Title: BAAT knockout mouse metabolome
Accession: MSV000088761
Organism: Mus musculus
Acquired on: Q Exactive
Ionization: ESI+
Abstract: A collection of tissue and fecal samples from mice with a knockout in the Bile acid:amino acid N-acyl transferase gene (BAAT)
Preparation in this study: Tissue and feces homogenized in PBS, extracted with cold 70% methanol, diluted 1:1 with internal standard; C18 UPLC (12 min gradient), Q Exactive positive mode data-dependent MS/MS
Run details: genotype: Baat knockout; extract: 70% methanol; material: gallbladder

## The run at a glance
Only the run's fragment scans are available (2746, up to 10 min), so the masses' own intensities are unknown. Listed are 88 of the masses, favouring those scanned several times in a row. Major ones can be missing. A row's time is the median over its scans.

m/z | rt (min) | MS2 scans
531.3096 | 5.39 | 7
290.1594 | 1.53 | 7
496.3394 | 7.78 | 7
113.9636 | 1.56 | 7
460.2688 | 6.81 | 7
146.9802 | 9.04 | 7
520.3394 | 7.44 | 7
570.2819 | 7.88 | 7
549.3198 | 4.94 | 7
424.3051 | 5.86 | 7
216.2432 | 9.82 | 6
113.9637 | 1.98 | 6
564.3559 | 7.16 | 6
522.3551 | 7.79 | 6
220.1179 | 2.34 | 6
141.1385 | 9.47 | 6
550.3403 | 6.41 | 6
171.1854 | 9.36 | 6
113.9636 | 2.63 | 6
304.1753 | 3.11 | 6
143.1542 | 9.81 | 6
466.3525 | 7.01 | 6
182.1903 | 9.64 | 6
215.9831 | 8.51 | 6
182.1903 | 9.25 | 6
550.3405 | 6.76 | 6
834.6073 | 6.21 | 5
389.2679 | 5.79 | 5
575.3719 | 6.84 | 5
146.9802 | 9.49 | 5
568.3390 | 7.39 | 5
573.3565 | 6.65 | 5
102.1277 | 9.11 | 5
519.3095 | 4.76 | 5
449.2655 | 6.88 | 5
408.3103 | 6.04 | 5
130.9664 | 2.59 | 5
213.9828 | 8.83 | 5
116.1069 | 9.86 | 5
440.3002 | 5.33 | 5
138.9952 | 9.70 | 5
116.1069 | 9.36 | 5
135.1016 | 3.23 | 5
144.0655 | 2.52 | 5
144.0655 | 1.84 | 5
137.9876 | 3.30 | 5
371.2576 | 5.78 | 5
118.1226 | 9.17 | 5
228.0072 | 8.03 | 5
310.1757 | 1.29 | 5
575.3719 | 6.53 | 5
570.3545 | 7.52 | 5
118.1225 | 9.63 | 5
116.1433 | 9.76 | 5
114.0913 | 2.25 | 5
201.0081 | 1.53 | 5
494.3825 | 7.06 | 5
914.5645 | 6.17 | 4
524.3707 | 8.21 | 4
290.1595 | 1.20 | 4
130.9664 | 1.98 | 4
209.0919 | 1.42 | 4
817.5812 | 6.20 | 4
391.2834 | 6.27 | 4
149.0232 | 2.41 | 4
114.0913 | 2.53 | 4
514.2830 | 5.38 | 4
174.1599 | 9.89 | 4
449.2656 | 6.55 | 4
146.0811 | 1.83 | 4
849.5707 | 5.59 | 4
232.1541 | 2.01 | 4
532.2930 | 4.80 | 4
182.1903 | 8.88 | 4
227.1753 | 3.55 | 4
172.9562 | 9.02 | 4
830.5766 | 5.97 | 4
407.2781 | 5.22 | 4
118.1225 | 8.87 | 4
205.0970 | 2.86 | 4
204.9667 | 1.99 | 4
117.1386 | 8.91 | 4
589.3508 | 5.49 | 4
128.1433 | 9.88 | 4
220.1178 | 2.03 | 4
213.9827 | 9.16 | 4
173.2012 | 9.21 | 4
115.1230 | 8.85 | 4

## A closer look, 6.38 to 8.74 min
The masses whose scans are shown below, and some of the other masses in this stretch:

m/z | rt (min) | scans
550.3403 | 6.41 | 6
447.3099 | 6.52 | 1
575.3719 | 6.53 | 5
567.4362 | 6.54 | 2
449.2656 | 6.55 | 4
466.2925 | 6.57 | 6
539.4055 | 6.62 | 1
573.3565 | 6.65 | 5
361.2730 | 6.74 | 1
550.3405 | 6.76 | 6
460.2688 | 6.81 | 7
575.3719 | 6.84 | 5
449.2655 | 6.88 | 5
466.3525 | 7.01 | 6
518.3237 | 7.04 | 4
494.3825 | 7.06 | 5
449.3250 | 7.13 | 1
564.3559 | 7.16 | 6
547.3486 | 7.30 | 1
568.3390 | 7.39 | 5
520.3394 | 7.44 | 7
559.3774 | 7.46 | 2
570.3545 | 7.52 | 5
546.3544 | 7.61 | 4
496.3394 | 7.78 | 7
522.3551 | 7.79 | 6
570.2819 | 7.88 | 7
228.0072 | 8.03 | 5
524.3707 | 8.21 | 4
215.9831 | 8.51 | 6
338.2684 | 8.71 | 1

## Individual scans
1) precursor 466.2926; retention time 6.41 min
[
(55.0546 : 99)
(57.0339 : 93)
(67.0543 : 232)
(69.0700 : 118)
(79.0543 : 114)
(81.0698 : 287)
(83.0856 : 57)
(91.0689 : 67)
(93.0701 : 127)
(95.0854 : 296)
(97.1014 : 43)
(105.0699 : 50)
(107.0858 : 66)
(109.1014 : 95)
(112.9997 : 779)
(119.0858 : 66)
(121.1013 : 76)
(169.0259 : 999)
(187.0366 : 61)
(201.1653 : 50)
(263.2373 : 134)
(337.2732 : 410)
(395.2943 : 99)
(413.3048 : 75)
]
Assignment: Assigned ions: 337.2732 C21H37O3+, 169.0259 C4H10O5P+, 112.9997 CH6O4P+, 95.0854 C7H11+, 81.0698 C6H9+, 67.0543 C5H7+. Tentatively CCCCCC=CCC=CCCCCCCCC(=O)OCC(O)COP(=O)(O)OC or a related isomer (C22H41O7P, [M+NH4]+). Estimated probability 0.59. Class: Glycerophospholipids.

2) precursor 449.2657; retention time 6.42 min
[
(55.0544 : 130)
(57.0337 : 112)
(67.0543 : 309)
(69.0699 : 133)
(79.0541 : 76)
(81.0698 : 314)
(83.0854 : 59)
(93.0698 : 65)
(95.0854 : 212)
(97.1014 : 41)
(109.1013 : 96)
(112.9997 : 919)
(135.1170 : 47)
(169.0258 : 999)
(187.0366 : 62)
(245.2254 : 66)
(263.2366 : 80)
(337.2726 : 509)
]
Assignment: Assigned ions: 169.0258 C4H10O5P+, 112.9997 CH6O4P+. Tentatively CCCCCC=CCC=CCCCCCCCC(=O)OCC(O)COP(=O)(O)OC or a related isomer (C22H41O7P, [M+H]+). Estimated probability 0.54. Class: Glycerophospholipids.

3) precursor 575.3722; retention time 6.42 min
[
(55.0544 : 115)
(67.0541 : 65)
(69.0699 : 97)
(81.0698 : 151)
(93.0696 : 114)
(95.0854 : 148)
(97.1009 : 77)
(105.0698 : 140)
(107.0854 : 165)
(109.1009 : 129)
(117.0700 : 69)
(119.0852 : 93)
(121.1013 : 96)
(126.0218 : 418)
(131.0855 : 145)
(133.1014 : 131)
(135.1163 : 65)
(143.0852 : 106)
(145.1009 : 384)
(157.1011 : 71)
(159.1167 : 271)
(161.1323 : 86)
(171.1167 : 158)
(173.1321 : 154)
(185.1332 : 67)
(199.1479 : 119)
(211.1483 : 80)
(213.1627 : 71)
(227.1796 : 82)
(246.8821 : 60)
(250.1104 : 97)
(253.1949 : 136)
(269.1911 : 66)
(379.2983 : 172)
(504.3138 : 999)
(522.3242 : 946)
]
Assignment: Fragments: 522.3242 C29H48NO5S+, 504.3138 C29H46NO4S+, 145.1009 C11H13+, 126.0218 C2H8NO3S+. Tentatively CC(CCCC(C)C1CCC2C3C(O)CC4CC(O)CCC4(C)C3CC(O)C12C)C(=O)NCCS(=O)(=O)O or a related isomer (C29H51NO7S, [M+NH4]+). Estimated probability 0.52. Class: Steroids and steroid derivatives.
Ranked candidates for C29H51NO7S [M+NH4]+: CC(CCCC(C)C1CCC2C3C(O)CC4CC(O)CCC4(C)C3CC(O)C12C)C(=O)NCCS(=O)(=O)O: 0.27 | CC(CCCC(C)C1CCC2C3C(O)CC4CC(O)CC(O)C4(C)C3CCC12C)C(=O)NCCS(=O)(=O)O: 0.03 | something else: 0.70

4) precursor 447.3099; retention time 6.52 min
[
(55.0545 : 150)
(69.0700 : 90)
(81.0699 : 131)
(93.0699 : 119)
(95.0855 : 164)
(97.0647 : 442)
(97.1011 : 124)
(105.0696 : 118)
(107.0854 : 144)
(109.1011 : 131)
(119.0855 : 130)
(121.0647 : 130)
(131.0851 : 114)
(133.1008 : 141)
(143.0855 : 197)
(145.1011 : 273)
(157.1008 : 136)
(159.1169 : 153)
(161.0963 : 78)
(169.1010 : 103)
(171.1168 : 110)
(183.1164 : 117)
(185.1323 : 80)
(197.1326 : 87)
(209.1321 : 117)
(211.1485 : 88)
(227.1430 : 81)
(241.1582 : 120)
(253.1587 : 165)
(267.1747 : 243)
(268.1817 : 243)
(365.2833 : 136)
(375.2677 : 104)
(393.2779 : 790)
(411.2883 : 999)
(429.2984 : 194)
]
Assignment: Likely formula C27H42O5 ([M+H]+, ion C27H43O5+). Estimated probability 0.80. Class: Steroids and steroid derivatives.
Ranked candidates for C27H42O5 [M+H]+: 7alpha,12alpha-dihydroxy-3-oxocholest-4-en-27-oic acid, CC(CCCC(C)C1CCC2C3C(O)CC4=CC(=O)CCC4(C)C3CC(O)C12C)C(=O)O: 0.35 | CC(CCC(O)C(C)C(=O)O)C1CCC2C3C(O)CC4=CC(=O)CCC4(C)C3CCC12C: 0.07 | something else: 0.58

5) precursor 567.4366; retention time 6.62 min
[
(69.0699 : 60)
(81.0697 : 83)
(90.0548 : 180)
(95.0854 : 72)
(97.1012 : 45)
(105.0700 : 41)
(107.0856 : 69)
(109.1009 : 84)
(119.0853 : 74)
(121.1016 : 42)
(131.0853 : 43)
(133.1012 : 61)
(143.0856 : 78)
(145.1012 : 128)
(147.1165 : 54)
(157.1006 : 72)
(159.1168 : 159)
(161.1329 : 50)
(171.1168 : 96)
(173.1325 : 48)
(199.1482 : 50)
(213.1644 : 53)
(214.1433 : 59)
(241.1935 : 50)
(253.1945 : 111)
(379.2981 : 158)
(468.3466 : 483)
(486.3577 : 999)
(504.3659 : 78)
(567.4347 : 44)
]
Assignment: Peaks explained: 486.3577 C30H48NO4+, 468.3466 C30H46NO3+, 253.1945 C19H25+, 159.1168 C12H15+, 145.1012 C11H13+, 90.0548 C3H8NO2+. Tentative composition C32H59N2O6+. Estimated probability 0.67.

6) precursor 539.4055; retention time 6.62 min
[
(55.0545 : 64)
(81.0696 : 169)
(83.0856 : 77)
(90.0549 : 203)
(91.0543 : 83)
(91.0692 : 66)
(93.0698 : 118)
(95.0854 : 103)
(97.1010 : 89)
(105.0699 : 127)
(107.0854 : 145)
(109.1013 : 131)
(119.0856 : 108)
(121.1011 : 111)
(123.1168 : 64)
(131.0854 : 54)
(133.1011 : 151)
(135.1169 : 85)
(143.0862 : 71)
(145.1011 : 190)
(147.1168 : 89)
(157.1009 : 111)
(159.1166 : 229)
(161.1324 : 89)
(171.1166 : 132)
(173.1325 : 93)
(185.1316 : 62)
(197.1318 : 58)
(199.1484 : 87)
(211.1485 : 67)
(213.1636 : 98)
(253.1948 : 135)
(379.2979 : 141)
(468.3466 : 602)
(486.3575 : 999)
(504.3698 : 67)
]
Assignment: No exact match. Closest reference: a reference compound, CCC1C(O)C2C(CC(O)C3(C)C(C(C)CC(C)C(=O)O)CCC23)C2(C)CCC(O)CC12 ([M+NH4]+ 468.3684), shifted by +71.0371 (+C3H5NO). 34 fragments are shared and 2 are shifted. Formula C30H51NO6, [M+NH4]+. Reads as an alanine-size residue added. The formula is firmer than the structure.

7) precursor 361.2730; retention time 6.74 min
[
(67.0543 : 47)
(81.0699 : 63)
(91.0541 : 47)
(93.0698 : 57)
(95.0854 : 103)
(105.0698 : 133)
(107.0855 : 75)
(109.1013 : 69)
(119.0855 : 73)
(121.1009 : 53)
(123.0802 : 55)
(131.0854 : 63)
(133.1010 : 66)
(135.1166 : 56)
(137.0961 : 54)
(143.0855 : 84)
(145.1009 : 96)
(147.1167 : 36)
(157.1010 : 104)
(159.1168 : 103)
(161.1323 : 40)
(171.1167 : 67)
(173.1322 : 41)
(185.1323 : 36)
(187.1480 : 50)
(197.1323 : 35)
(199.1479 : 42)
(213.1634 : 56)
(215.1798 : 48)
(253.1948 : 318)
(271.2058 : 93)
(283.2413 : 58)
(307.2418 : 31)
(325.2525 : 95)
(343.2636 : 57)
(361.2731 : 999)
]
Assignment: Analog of Dihydrotestosterone (CC12CCC3C(CCC4CC(=O)CCC43C)C1CCC2O); mass difference +70.0419, +C4H6O. 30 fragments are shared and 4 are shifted. Formula C23H36O3, [M+H]+. The link is tentative.

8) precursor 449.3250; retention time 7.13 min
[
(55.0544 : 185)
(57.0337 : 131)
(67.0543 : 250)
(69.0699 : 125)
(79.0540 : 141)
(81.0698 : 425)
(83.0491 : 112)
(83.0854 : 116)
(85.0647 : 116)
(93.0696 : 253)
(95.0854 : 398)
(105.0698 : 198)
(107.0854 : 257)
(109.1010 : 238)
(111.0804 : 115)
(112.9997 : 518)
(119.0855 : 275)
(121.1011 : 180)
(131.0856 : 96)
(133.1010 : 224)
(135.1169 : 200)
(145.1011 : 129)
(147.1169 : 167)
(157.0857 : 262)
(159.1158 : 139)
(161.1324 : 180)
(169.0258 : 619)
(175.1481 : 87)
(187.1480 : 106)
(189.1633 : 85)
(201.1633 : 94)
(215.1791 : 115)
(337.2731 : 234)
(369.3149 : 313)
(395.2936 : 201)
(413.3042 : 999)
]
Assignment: Peaks explained: 413.3042 C27H41O3+, 369.3149 C26H41O+, 157.0857 C8H13O3+, 119.0855 C9H11+, 95.0854 C7H11+, 81.0698 C6H9+. Composition C27H45O5+; not identified further. Estimated probability 0.99. Class: Steroids and steroid derivatives.

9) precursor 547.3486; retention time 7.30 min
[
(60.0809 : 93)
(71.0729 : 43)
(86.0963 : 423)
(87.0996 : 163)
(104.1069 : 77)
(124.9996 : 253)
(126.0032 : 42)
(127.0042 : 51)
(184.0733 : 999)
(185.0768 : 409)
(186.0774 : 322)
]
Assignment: Fragments: 184.0733 C5H15NO4P+, 124.9996 C2H6O4P+, 86.0963 C5H12N+. Formula C27H51N2O7P ([M+H]+), rings plus double bonds: 4. No structure assigned.

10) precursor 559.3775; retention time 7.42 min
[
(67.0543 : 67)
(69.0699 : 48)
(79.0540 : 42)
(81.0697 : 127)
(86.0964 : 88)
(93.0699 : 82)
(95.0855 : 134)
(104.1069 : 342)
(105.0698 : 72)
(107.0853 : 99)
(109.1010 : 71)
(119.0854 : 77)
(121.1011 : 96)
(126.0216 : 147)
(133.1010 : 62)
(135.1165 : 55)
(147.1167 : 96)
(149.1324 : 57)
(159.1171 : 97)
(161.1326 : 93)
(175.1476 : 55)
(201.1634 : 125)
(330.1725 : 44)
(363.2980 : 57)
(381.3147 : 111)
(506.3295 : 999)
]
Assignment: Assigned product ions: 506.3295 C29H48NO4S+, 126.0216 C2H8NO3S+. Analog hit: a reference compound | CSCCC(NC(CO)C1(O)CCC2C3CCC4CC(O)CCC4(C)C3C(O)CC21C)C(=O)O | [M+NH4]+ | delta +42.0470 | +C3H6. 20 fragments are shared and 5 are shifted. That gives C29H51NO6S ([M+NH4]+). Treat the relationship as a lead only.

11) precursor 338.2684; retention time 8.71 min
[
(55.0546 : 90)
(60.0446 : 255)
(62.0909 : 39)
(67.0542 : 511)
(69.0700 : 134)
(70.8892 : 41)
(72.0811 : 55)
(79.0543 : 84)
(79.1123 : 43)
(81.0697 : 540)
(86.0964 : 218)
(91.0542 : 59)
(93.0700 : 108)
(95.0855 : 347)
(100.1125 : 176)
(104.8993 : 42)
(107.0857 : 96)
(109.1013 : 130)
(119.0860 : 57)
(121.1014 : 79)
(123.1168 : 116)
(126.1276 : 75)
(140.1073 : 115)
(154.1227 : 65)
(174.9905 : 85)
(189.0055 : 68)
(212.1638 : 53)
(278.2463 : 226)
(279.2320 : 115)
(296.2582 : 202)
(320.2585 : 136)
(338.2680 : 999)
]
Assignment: Composition C20H36NO3+; not identified further. Estimated probability 1.00.
Ranked candidates for C20H35NO3 [M+H]+: 2-acetamidooctadeca-9,12-dienoic acid, CCCCCC=CCC=CCCCCCCC(NC(C)=O)C(=O)O: 0.33 | [(2S,3R,11E)-2-acetamidohexadeca-11,15-dien-3-yl] acetate, C=CCCC=CCCCCCCCC(OC(C)=O)C(C)NC(C)=O: 0.10 | something else: 0.57

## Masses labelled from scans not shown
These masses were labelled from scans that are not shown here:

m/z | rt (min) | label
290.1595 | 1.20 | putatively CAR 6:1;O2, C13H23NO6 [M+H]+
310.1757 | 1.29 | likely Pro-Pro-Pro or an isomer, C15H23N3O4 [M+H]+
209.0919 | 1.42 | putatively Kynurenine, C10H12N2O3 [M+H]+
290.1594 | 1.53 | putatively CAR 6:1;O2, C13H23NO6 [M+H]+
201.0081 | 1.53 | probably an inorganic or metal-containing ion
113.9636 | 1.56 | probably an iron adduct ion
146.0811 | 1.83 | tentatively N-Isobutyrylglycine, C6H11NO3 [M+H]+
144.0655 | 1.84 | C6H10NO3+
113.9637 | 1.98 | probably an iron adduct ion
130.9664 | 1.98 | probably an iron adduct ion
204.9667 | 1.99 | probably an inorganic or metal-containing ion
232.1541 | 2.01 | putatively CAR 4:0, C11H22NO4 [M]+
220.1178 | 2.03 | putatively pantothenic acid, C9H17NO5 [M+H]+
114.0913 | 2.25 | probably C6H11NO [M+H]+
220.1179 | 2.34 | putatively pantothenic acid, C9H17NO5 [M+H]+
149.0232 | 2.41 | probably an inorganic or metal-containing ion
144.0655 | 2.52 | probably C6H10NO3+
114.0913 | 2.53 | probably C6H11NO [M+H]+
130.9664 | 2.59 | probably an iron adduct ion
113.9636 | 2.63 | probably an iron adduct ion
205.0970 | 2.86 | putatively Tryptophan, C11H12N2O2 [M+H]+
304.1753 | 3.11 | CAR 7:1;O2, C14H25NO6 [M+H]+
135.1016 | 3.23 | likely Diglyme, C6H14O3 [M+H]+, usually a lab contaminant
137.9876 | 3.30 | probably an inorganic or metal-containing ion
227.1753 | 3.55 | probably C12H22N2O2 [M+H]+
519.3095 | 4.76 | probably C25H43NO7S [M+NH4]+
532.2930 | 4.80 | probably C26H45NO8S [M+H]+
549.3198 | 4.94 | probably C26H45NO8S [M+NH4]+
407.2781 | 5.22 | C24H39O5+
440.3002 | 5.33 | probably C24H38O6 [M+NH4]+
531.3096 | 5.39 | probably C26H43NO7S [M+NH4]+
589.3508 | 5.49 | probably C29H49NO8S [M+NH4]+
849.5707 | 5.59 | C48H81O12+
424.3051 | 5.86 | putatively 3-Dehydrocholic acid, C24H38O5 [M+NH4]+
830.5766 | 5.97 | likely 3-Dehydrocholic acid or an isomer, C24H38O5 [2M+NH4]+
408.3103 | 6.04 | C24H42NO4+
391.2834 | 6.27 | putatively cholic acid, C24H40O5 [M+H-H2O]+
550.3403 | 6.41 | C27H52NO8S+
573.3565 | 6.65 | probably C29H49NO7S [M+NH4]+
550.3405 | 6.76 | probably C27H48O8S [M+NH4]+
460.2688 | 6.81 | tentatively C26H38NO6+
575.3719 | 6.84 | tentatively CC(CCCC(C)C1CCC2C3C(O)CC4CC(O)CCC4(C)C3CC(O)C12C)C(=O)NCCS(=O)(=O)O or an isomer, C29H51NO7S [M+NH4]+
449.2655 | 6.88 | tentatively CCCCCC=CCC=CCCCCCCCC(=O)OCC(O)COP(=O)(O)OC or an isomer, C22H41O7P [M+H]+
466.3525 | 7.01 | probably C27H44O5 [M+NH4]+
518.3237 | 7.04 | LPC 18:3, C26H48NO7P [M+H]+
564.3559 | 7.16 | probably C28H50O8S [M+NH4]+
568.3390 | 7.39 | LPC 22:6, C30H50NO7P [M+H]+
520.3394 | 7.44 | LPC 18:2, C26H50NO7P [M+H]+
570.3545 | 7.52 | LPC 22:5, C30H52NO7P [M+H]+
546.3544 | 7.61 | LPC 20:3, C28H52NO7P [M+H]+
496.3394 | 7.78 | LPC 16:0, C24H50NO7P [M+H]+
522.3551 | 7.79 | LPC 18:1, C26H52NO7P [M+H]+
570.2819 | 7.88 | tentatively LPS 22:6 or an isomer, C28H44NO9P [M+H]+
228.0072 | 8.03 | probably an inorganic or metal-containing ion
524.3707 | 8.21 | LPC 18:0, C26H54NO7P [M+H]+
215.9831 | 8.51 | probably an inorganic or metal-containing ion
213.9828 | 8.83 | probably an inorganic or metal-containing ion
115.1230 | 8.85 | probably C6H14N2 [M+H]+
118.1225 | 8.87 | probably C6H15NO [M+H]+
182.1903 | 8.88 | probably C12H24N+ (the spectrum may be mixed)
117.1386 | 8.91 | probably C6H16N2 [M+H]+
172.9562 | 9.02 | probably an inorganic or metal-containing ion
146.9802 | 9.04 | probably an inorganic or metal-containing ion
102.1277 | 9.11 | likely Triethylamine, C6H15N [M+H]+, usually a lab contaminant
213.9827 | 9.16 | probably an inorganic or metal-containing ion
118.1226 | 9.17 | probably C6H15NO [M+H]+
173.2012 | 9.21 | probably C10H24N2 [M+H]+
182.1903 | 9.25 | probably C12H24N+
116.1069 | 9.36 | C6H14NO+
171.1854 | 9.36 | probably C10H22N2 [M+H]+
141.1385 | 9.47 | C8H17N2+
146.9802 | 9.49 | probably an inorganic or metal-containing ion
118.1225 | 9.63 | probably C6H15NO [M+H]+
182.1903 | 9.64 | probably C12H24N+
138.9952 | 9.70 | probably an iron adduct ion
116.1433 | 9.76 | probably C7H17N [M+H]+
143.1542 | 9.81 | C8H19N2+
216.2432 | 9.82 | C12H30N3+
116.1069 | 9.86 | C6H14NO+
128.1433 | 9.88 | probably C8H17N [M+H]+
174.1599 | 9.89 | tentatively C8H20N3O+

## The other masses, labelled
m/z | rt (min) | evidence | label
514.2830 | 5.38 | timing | probably [M+H]+ of the molecule that gives 531.3096 (C26H43NO7S)
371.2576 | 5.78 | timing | probably [M+H-2H2O]+ of the molecule that gives 424.3051 (putatively 3-Dehydrocholic acid)
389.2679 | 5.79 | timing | probably [M+H-H2O]+ of the molecule that gives 424.3051 (putatively 3-Dehydrocholic acid)
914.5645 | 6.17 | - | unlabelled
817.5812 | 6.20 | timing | probably [2M+H]+ of the molecule that gives 391.2834 (putatively cholic acid)
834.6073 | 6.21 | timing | probably [2M+NH4]+ of the molecule that gives 391.2834 (putatively cholic acid)
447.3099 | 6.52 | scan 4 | probably C27H42O5 [M+H]+
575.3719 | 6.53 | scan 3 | tentatively CC(CCCC(C)C1CCC2C3C(O)CC4CC(O)CCC4(C)C3CC(O)C12C)C(=O)NCCS(=O)(=O)O or an isomer, C29H51NO7S [M+NH4]+
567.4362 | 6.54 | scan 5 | tentatively C32H59N2O6+
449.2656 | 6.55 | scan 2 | tentatively CCCCCC=CCC=CCCCCCCCC(=O)OCC(O)COP(=O)(O)OC or an isomer, C22H41O7P [M+H]+
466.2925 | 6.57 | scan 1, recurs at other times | tentatively CCCCCC=CCC=CCCCCCCCC(=O)OCC(O)COP(=O)(O)OC or an isomer, C22H41O7P [M+NH4]+ (perhaps background, or a peak's tail)
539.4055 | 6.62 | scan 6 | probably C30H51NO6 [M+NH4]+
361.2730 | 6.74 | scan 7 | probably C23H36O3 [M+H]+
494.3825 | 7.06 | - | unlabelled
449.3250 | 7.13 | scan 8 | C27H45O5+
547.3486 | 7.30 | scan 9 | probably C27H51N2O7P [M+H]+
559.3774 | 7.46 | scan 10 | probably C29H51NO6S [M+NH4]+
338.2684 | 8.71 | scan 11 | C20H36NO3+

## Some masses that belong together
- At 5.39 min, 2 masses probably come from one molecule, C26H43NO7S: 531.3096 [M+NH4]+ and 514.2830 [M+H]+.
- At 5.86 min, 3 masses probably come from one molecule, putatively 3-Dehydrocholic acid (C24H38O5): 424.3051 [M+NH4]+, 389.2679 [M+H-H2O]+ and 371.2576 [M+H-2H2O]+.
- At 6.27 min, 3 masses probably come from one molecule, putatively cholic acid (C24H40O5): 391.2834 [M+H-H2O]+, 817.5812 [2M+H]+ and 834.6073 [2M+NH4]+.